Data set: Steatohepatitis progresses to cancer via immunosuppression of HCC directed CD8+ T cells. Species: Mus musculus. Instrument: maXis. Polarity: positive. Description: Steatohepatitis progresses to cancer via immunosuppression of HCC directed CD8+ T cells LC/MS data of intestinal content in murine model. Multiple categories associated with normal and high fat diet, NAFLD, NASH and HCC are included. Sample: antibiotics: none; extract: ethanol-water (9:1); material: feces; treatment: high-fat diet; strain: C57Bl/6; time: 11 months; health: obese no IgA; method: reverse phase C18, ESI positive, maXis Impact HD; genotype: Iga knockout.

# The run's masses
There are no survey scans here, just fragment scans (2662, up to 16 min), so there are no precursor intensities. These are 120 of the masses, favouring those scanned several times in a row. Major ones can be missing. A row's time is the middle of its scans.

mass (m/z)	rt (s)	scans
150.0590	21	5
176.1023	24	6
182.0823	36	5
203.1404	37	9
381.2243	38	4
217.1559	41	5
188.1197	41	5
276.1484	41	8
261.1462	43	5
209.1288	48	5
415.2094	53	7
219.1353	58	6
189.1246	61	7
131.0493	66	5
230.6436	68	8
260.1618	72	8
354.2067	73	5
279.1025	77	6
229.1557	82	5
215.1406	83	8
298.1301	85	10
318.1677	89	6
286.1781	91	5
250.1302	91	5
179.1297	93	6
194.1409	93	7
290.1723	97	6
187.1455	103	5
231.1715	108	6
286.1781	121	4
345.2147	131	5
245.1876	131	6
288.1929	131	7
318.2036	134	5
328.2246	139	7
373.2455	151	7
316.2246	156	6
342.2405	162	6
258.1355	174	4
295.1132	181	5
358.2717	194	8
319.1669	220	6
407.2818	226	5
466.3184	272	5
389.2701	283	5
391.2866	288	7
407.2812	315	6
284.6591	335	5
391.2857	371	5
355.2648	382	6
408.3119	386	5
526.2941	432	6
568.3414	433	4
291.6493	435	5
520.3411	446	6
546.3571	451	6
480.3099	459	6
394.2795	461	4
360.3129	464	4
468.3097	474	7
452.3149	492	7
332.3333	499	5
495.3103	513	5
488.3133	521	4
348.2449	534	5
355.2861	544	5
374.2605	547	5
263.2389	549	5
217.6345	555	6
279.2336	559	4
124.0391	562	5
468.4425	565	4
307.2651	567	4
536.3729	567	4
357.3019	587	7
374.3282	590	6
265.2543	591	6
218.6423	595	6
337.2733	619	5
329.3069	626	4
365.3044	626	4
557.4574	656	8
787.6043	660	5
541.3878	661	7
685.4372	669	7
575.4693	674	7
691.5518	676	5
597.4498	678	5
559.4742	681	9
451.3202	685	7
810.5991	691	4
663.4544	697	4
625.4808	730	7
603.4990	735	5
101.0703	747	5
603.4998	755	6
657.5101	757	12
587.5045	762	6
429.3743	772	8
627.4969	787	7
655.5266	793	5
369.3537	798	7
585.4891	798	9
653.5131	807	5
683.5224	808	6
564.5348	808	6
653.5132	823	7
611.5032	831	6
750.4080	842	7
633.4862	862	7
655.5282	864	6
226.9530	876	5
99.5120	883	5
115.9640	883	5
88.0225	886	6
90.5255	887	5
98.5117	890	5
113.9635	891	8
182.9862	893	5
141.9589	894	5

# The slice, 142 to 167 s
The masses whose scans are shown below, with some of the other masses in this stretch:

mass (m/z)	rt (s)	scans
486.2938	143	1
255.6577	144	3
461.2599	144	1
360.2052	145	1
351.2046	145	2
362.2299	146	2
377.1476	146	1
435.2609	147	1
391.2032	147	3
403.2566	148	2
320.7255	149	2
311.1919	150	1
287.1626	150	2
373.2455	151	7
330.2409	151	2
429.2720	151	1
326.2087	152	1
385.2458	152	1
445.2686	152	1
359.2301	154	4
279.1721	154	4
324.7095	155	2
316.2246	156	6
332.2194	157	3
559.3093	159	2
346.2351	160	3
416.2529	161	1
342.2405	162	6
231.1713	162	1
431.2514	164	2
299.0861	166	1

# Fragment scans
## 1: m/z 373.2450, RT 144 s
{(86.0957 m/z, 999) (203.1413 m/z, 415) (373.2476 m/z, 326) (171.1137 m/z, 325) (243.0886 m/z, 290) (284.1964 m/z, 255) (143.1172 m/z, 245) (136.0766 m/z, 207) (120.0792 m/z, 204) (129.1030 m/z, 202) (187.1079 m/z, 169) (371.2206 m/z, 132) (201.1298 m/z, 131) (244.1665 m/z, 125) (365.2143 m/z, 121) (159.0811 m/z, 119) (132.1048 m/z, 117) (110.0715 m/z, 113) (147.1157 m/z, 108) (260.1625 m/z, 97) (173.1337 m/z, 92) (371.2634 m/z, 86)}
Best ion formula, uncertain: C17H33N4O5+. This scan alone may not settle the call.
Candidates for C17H32N4O5 [M+H]+, with the chance of each:
- Leu-Gln-Leu, CC(C)CC(N)C(=O)NC(CCC(N)=O)C(=O)NC(CC(C)C)C(=O)O: 0.04
- Gln-Ile-Ile, CCC(C)C(NC(=O)C(NC(=O)C(N)CCC(N)=O)C(C)CC)C(=O)O: 0.03
- Gln-Ile-Leu, CCC(C)C(NC(=O)C(N)CCC(N)=O)C(=O)NC(CC(C)C)C(=O)O: 0.03
- something else: 0.90
Peak assignments:
- 373.2476 = C17H33N4O5+ (precursor)
- 284.1964 = C14H26N3O3+ (loss of C3H7NO2)
- 244.1665 = C11H22N3O3+
- 203.1413 = C12H17N3+•
- 187.1079 = C8H15N2O3+
- 173.1337 = C13H17+
- 171.1137 = C8H15N2O2+
- 159.0811 = C11H11O+
- 143.1172 = C7H15N2O+
- 136.0766 = C8H10NO+
- 129.1030 = C6H13N2O+
- 110.0715 = C5H8N3+
- 86.0957 = C5H12N+

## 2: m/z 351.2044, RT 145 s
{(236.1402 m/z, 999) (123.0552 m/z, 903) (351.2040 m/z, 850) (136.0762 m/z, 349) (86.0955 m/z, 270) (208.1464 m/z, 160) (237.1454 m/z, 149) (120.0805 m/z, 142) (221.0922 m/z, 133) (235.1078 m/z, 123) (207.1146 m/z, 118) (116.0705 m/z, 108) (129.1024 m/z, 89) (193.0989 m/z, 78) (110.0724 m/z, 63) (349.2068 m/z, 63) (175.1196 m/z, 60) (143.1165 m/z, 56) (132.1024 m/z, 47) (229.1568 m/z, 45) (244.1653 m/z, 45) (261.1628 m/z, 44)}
Best ion formula, uncertain: C17H27N4O4+.
Peak assignments:
- 351.2040 = C17H27N4O4+ (precursor)
- 244.1653 = C11H22N3O3+
- 236.1402 = C12H18N3O2+
- 235.1078 = C12H15N2O3+
- 221.0922 = C11H13N2O3+
- 208.1464 = C13H20O2+•
- 175.1196 = C6H15N4O2+
- 136.0762 = C8H10NO+
- 132.1024 = C6H14NO2+
- 129.1024 = C6H13N2O+
- 123.0552 = C6H7N2O+
- 120.0805 = C8H10N+
- 116.0705 = C5H10NO2+

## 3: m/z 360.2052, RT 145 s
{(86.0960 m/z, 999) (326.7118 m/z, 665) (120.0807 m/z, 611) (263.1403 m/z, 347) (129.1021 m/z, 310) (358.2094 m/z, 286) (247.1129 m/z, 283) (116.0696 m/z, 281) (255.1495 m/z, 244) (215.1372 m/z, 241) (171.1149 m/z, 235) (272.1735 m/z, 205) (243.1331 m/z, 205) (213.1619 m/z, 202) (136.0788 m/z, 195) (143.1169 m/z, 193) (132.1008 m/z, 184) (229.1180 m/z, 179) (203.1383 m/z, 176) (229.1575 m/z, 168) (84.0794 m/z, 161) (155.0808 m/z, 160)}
Fragments with one fitting formula: 120.0807 C8H10N+, 86.0960 C5H12N+. Formula: undetermined. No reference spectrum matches.

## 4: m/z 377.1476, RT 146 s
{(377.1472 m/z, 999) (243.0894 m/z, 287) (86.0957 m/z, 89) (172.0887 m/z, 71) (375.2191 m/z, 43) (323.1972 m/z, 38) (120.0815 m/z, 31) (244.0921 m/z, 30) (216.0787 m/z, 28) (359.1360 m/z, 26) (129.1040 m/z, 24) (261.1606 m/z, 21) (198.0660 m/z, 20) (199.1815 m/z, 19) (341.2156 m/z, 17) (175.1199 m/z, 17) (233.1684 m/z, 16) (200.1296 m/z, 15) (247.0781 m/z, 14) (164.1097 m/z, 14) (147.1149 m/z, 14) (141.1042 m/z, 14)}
Likely Riboflavin, Cc1cc2nc3c(=O)[nH]c(=O)nc-3n(CC(O)C(O)C(O)CO)c2cc1C (C17H20N4O6, [M+H]+). Class: Pteridines and derivatives.
Candidates for C17H20N4O6 [M+H]+, with the chance of each:
- Riboflavin, Cc1cc2nc3c(=O)[nH]c(=O)nc-3n(CC(O)C(O)C(O)CO)c2cc1C: 0.74
- Cc1cc2nc(-c3nnco3)c(=O)n(CC(O)C(O)C(O)CO)c2cc1C: 0.09
- Cc1cc2nc3[nH]c(=O)n(CC(O)C(O)C(O)CO)c(=O)c3nc2cc1C: 0.06
- Cc1cccc2c1nc1c(=O)n(C)c(=O)nc-1n2CC(O)C(O)C(O)CO: 0.04
- something else: 0.07
Peak assignments:
- 377.1472 = C17H21N4O6+ (precursor)
- 359.1360 = C17H19N4O5+ (loss of H2O)
- 261.1606 = C15H21N2O2+
- 198.0660 = C11H8N3O+
- 175.1199 = C6H15N4O2+
- 172.0887 = C12H12O+•
- 120.0815 = C8H10N+
- 86.0957 = C5H12N+

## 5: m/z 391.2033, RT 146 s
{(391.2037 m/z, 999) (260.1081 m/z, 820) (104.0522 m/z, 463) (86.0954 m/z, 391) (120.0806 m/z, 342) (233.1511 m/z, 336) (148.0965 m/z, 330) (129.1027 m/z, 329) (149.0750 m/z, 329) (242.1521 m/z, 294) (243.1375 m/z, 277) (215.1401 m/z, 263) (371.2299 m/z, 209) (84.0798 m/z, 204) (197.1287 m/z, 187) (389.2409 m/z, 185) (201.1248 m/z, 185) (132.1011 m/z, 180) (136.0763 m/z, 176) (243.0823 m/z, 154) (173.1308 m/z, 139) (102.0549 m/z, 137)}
Likely formula C16H30N4O5S ([M+H]+, ion C16H31N4O5S+).
Candidates for C16H30N4O5S [M+H]+, with the chance of each:
- Met-Gln-Leu, CSCCC(N)C(=O)NC(CCC(N)=O)C(=O)NC(CC(C)C)C(=O)O: 0.06
- Met-Gln-Ile, CCC(C)C(NC(=O)C(CCC(N)=O)NC(=O)C(N)CCSC)C(=O)O: 0.05
- something else: 0.89
Peak assignments:
- 391.2037 = C16H31N4O5S+ (precursor)
- 243.1375 = C14H17N3O+•
- 243.0823 = C13H13N3S+•
- 233.1511 = C10H21N2O4+
- 215.1401 = C10H19N2O3+
- 201.1248 = C9H17N2O3+
- 197.1287 = C10H17N2O2+
- 149.0750 = C5H13N2OS+
- 148.0965 = C6H14NO3+
- 136.0763 = C8H10NO+
- 129.1027 = C6H13N2O+
- 120.0806 = C8H10N+
- 104.0522 = C4H10NS+
- 102.0549 = C4H8NO2+

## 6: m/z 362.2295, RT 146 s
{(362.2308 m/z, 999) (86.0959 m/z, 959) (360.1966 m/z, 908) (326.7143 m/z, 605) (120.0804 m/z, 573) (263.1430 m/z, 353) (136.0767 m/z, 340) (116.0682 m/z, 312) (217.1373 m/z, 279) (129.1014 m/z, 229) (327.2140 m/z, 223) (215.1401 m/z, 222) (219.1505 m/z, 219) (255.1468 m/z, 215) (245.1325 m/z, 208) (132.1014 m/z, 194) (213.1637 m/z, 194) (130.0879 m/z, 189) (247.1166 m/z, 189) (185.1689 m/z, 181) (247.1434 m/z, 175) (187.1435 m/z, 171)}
Fragments with one fitting formula: 136.0767 C8H10NO+, 120.0804 C8H10N+, 86.0959 C5H12N+. Formula: undetermined. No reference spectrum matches.

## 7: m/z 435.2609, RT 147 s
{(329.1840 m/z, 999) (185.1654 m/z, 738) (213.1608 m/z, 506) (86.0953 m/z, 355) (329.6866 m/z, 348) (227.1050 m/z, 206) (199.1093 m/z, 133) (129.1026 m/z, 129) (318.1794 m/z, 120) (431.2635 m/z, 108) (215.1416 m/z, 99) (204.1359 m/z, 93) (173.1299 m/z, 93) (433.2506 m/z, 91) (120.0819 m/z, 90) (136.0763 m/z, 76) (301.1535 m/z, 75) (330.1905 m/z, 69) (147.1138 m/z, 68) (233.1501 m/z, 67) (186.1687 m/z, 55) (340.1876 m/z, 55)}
Fragments with one fitting formula: 136.0763 C8H10NO+, 120.0819 C8H10N+. Formula: undetermined. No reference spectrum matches.

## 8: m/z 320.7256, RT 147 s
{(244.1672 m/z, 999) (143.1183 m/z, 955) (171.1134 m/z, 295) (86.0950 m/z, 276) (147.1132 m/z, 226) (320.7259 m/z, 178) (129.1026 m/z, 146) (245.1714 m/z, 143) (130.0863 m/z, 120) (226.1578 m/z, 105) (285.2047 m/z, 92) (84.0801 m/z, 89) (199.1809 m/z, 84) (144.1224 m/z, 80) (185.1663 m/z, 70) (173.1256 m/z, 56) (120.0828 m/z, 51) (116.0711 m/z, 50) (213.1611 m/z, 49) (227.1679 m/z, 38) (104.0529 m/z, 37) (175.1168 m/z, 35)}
Fragments with one fitting formula: 116.0711 C5H10NO2+, 84.0801 C5H10N+. Formula: undetermined. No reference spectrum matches.

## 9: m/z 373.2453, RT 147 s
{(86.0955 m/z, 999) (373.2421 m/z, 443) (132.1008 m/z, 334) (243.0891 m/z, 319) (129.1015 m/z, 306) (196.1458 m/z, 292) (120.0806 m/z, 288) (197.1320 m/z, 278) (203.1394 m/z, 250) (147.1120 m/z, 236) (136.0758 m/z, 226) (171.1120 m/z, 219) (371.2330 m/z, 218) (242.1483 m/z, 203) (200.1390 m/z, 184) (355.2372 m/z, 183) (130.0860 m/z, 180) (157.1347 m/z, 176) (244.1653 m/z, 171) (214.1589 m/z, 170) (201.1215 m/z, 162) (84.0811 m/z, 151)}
Best ion formula, uncertain: C17H33N4O5+.
Peak assignments:
- 373.2421 = C17H33N4O5+ (precursor)
- 244.1653 = C11H22N3O3+
- 214.1589 = C15H20N+
- 203.1394 = C9H19N2O3+
- 200.1390 = C9H18N3O2+
- 197.1320 = C15H17+
- 171.1120 = C8H15N2O2+
- 157.1347 = C8H17N2O+
- 147.1120 = C6H15N2O2+
- 136.0758 = C8H10NO+
- 130.0860 = C6H12NO2+
- 129.1015 = C6H13N2O+
- 120.0806 = C8H10N+
- 84.0811 = C5H10N+

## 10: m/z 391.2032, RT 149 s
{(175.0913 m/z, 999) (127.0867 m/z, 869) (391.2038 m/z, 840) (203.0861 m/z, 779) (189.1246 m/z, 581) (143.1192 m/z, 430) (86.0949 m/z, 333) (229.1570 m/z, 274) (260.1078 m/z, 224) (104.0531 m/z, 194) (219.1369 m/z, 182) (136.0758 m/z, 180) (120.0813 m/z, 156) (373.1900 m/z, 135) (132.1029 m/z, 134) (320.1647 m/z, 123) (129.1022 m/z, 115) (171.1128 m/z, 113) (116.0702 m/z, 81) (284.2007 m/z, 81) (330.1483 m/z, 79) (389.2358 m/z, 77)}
Likely formula C16H30N4O5S ([M+H]+, ion C16H31N4O5S+).
Candidates for C16H30N4O5S [M+H]+, with the chance of each:
- CCC(C)C(NC(=O)CNC(=O)C(CCSC)NC(=O)C(C)N)C(=O)O (in silico): 0.06
- CCC(C)C(NC(=O)CNC(=O)C(CCSC)NC(=O)CCN)C(=O)O: 0.06
- something else: 0.88
Peak assignments:
- 391.2038 = C16H31N4O5S+ (precursor)
- 373.1900 = C16H29N4O4S+ (loss of H2O)
- 330.1483 = C14H24N3O4S+ (loss of C2H7NO)
- 320.1647 = C13H26N3O4S+ (loss of C3H5NO)
- 260.1078 = C10H18N3O3S+
- 229.1570 = C14H19N3+•
- 219.1369 = C14H19O2+
- 189.1246 = C8H17N2O3+
- 175.0913 = C7H15N2OS+
- 171.1128 = C8H15N2O2+
- 136.0758 = C8H10NO+
- 132.1029 = C6H14NO2+
- 129.1022 = C6H13N2O+
- 127.0867 = C6H11N2O+
- 120.0813 = C8H10N+
- 116.0702 = C5H10NO2+
- 104.0531 = C4H10NS+

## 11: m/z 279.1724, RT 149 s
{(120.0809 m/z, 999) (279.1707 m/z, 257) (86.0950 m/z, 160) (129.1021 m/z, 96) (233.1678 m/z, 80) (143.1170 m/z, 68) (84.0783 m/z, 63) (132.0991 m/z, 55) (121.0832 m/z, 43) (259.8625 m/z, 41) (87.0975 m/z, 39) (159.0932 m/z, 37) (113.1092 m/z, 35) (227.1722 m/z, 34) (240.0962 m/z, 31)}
Tentatively Phenylalanylisoleucine, CCC(C)C(NC(=O)C(N)Cc1ccccc1)C(=O)O or a related isomer (C15H22N2O3, [M+H]+). This scan alone may not settle the call.
Candidates for C15H22N2O3 [M+H]+, with the chance of each:
- Phenylalanylisoleucine, CCC(C)C(NC(=O)C(N)Cc1ccccc1)C(=O)O: 0.09
- CC(C)(C)C(NC(=O)C(N)Cc1ccccc1)C(=O)O: 0.04
- something else: 0.87
Peak assignments:
- 279.1707 = C15H23N2O3+ (precursor)
- 129.1021 = C6H13N2O+
- 120.0809 = C8H10N+

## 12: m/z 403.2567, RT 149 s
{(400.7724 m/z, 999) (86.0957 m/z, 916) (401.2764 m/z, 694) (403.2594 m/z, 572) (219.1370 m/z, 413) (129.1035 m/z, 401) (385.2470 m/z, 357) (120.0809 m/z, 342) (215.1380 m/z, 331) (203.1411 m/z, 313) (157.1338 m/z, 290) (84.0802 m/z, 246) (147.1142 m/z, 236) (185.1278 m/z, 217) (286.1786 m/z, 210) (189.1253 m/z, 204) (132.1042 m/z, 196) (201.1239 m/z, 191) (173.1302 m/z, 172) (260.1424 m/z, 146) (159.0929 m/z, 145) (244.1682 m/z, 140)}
Fragments with one fitting formula: 120.0809 C8H10N+, 86.0957 C5H12N+, 84.0802 C5H10N+. Formula: undetermined. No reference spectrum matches.

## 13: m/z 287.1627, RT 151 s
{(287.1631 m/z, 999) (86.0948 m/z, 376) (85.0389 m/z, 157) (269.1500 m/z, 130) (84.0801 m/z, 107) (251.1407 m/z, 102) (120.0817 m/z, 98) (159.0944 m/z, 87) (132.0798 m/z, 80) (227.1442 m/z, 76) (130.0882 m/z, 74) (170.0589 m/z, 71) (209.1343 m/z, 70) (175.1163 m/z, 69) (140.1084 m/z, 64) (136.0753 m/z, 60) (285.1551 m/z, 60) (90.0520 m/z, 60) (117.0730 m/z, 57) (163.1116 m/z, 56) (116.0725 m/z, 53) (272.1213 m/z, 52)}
Precursor loses 2 H2O to 251.1407. Fragments with one fitting formula: 120.0817 C8H10N+, 85.0389 C3H5N2O+, 84.0801 C5H10N+. Formula: undetermined. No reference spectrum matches.

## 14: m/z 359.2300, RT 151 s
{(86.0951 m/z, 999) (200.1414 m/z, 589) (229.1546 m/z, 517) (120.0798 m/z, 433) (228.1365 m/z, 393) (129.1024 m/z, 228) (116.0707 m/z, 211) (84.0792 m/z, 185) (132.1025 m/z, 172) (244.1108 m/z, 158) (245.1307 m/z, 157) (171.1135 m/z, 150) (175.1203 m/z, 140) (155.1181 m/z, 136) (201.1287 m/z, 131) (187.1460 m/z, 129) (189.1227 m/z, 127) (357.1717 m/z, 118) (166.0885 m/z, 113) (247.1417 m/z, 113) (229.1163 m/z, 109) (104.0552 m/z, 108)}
Likely formula C16H30N4O5 ([M+H]+, ion C16H31N4O5+).
Peak assignments:
- 229.1546 = C11H21N2O3+
- 201.1287 = C14H17O+
- 189.1227 = C8H17N2O3+
- 171.1135 = C8H15N2O2+
- 155.1181 = C8H15N2O+
- 132.1025 = C6H14NO2+
- 129.1024 = C6H13N2O+
- 116.0707 = C5H10NO2+

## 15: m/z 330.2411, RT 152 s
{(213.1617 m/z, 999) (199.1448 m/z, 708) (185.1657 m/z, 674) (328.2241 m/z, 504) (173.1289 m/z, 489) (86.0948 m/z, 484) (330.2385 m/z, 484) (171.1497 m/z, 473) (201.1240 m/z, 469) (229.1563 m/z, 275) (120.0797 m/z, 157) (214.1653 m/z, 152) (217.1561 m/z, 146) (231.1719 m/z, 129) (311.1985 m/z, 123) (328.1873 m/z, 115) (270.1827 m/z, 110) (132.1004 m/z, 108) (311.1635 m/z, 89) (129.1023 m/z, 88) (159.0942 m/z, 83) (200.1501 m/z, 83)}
Likely formula C16H31N3O4 ([M+H]+, ion C16H32N3O4+).
Peak assignments:
- 330.2385 = C16H32N3O4+ (precursor)
- 270.1827 = C13H24N3O3+ (loss of C3H8O)
- 231.1719 = C11H23N2O3+ (loss of C5H9NO)
- 229.1563 = C11H21N2O3+
- 217.1561 = C10H21N2O3+
- 201.1240 = C9H17N2O3+
- 199.1448 = C10H19N2O2+
- 185.1657 = C10H21N2O+
- 173.1289 = C8H17N2O2+
- 171.1497 = C9H19N2O+
- 129.1023 = C6H13N2O+

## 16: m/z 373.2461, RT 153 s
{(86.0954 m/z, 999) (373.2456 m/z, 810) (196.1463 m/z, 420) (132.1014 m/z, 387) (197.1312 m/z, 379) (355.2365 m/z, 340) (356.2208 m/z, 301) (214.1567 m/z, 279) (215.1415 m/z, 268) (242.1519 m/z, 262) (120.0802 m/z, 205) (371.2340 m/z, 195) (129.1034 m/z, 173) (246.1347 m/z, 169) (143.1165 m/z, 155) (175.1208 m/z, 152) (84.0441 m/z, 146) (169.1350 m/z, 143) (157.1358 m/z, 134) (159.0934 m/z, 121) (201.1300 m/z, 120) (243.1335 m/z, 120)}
Composition C17H33N4O5+; not identified further.
Peak assignments:
- 373.2456 = C17H33N4O5+ (precursor)
- 356.2208 = C17H30N3O5+ (loss of NH3)
- 355.2365 = C17H31N4O4+ (loss of H2O)
- 246.1347 = C11H20NO5+
- 243.1335 = C11H19N2O4+
- 132.1014 = C6H14NO2+
- 129.1034 = C6H13N2O+
- 120.0802 = C8H10N+
- 84.0441 = C4H6NO+

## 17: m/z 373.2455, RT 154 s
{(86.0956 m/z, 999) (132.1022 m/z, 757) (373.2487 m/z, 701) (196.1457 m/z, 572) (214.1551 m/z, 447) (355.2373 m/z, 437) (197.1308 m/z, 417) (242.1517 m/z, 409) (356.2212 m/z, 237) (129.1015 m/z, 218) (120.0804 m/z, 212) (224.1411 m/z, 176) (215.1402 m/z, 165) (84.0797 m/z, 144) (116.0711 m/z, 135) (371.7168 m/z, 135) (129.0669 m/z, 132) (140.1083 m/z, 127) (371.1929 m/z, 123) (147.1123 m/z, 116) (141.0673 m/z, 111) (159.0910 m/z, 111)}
Candidate ion formulas, none certain: C17H33N4O5+ 0.81. If right, neutral C17H32N4O5, [M+H]+. Assuming C17H33N4O5+: fragments: 215.1402 C10H19N2O3+, 214.1551 C10H20N3O2+, 196.1457 C10H18N3O+, 159.0910 C10H11N2+, 147.1123 C6H15N2O2+, 132.1022 C6H14NO2+, 129.1015 C6H13N2O+, 129.0669 C5H9N2O2+, 120.0804 C8H10N+, 116.0711 C5H10NO2+, 86.0956 C5H12N+. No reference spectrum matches.

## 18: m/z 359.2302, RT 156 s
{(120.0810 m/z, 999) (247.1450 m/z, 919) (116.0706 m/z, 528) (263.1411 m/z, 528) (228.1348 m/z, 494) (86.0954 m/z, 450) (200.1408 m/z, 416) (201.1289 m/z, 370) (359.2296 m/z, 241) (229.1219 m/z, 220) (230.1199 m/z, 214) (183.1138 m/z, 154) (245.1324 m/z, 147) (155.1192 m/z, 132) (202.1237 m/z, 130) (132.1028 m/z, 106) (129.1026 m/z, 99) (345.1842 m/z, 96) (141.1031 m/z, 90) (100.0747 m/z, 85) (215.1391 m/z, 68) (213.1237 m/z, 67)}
Best ion formula, uncertain: C16H31N4O5+.
Peak assignments:
- 359.2296 = C16H31N4O5+ (precursor)
- 247.1450 = C14H19N2O2+
- 228.1348 = C10H18N3O3+
- 215.1391 = C10H19N2O3+
- 213.1237 = C10H17N2O3+
- 202.1237 = C13H16NO+
- 201.1289 = C14H17O+
- 183.1138 = C9H15N2O2+
- 141.1031 = C7H13N2O+
- 132.1028 = C6H14NO2+
- 129.1026 = C6H13N2O+
- 120.0810 = C8H10N+
- 116.0706 = C5H10NO2+

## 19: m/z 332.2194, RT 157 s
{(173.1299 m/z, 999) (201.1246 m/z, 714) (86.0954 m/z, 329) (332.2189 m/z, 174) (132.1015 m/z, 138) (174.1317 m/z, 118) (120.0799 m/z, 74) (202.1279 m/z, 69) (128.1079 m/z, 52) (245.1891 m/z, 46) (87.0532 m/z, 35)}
Composition C15H30N3O5+; not identified further. This scan alone may not settle the call.

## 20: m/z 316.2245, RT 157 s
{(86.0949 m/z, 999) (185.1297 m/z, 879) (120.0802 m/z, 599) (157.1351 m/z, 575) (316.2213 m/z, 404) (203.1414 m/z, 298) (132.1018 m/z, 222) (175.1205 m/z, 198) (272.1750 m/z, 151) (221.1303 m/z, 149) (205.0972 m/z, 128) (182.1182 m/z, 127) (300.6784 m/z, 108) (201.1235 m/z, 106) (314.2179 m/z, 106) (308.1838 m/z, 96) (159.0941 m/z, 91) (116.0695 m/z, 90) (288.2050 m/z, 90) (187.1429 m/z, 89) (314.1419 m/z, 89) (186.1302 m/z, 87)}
Best ion formula, uncertain: C15H30N3O4+. This scan alone may not settle the call.
Candidates for C15H29N3O4 [M+H]+, with the chance of each:
- Leu-Ala-Leu, CC(C)CC(N)C(=O)NC(C)C(=O)NC(CC(C)C)C(=O)O: 0.11
- Ala-Ile-Ile, CCC(C)C(NC(=O)C(NC(=O)C(C)N)C(C)CC)C(=O)O: 0.03
- Ile-Ala-Ile, CCC(C)C(N)C(=O)NC(C)C(=O)NC(C(=O)O)C(C)CC: 0.03
- something else: 0.83
Peak assignments:
- 316.2213 = C15H30N3O4+ (precursor)
- 203.1414 = C12H17N3+•
- 201.1235 = C9H17N2O3+
- 185.1297 = C9H17N2O2+
- 182.1182 = C10H16NO2+
- 132.1018 = C6H14NO2+
- 120.0802 = C8H10N+

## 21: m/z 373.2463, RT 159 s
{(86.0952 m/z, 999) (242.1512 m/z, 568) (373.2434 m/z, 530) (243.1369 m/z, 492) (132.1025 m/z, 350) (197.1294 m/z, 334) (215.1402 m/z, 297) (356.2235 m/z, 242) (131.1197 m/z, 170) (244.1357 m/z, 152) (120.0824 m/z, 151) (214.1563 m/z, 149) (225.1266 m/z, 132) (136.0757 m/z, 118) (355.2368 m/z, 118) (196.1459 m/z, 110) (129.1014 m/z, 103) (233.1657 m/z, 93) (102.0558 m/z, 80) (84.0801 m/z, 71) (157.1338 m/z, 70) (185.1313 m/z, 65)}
Composition C17H33N4O5+; not identified further.
Peak assignments:
- 373.2434 = C17H33N4O5+ (precursor)
- 242.1512 = C11H20N3O3+
- 233.1657 = C14H21N2O+
- 215.1402 = C10H19N2O3+
- 197.1294 = C10H17N2O2+
- 157.1338 = C8H17N2O+
- 136.0757 = C8H10NO+
- 132.1025 = C6H14NO2+
- 129.1014 = C6H13N2O+
- 102.0558 = C4H8NO2+
- 84.0801 = C5H10N+

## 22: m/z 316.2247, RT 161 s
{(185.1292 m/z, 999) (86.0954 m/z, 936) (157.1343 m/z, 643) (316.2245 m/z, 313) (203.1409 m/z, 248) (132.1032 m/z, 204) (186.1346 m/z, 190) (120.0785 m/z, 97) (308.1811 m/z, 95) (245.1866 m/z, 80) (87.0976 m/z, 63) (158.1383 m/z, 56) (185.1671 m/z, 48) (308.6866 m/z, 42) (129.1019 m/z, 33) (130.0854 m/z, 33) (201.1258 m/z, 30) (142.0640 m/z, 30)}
Likely formula C15H29N3O4 ([M+H]+, ion C15H30N3O4+). This scan alone may not settle the call.
Peak assignments:
- 316.2245 = C15H30N3O4+ (precursor)
- 245.1866 = C12H25N2O3+ (loss of C3H5NO)
- 203.1409 = C12H17N3+•
- 185.1292 = C9H17N2O2+
- 157.1343 = C8H17N2O+

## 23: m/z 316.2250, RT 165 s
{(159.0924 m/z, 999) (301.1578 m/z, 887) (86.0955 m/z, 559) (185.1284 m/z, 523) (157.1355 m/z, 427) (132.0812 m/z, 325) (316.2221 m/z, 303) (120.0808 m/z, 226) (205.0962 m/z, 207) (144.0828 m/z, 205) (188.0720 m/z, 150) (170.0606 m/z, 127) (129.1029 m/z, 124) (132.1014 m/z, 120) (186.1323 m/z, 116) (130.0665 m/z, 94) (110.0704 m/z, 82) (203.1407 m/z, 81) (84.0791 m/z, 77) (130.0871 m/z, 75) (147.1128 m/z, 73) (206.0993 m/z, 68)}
Best ion formula, uncertain: C15H30N3O4+.

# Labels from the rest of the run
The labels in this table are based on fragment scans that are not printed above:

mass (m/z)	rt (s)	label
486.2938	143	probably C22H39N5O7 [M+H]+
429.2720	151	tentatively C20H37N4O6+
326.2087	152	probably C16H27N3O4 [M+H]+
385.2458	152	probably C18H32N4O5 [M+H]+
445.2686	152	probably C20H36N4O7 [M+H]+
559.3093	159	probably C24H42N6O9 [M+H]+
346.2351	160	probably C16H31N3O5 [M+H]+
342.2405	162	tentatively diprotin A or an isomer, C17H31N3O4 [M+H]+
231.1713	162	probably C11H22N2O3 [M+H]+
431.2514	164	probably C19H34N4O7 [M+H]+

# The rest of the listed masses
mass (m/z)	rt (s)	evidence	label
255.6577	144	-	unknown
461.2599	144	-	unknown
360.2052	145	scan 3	unknown
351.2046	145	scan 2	tentatively C17H27N4O4+
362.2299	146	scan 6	unknown
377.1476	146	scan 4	likely Riboflavin, C17H20N4O6 [M+H]+
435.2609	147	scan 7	unknown
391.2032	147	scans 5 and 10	probably C16H30N4O5S [M+H]+
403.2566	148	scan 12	unknown
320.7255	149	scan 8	unknown
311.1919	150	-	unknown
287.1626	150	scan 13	unknown
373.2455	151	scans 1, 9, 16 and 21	tentatively C17H33N4O5+
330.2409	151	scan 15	probably C16H31N3O4 [M+H]+
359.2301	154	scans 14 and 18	probably C16H30N4O5 [M+H]+
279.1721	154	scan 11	tentatively Phenylalanylisoleucine or an isomer, C15H22N2O3 [M+H]+
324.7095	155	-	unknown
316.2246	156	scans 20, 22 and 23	probably C15H29N3O4 [M+H]+
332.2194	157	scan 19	probably C15H30N3O5+
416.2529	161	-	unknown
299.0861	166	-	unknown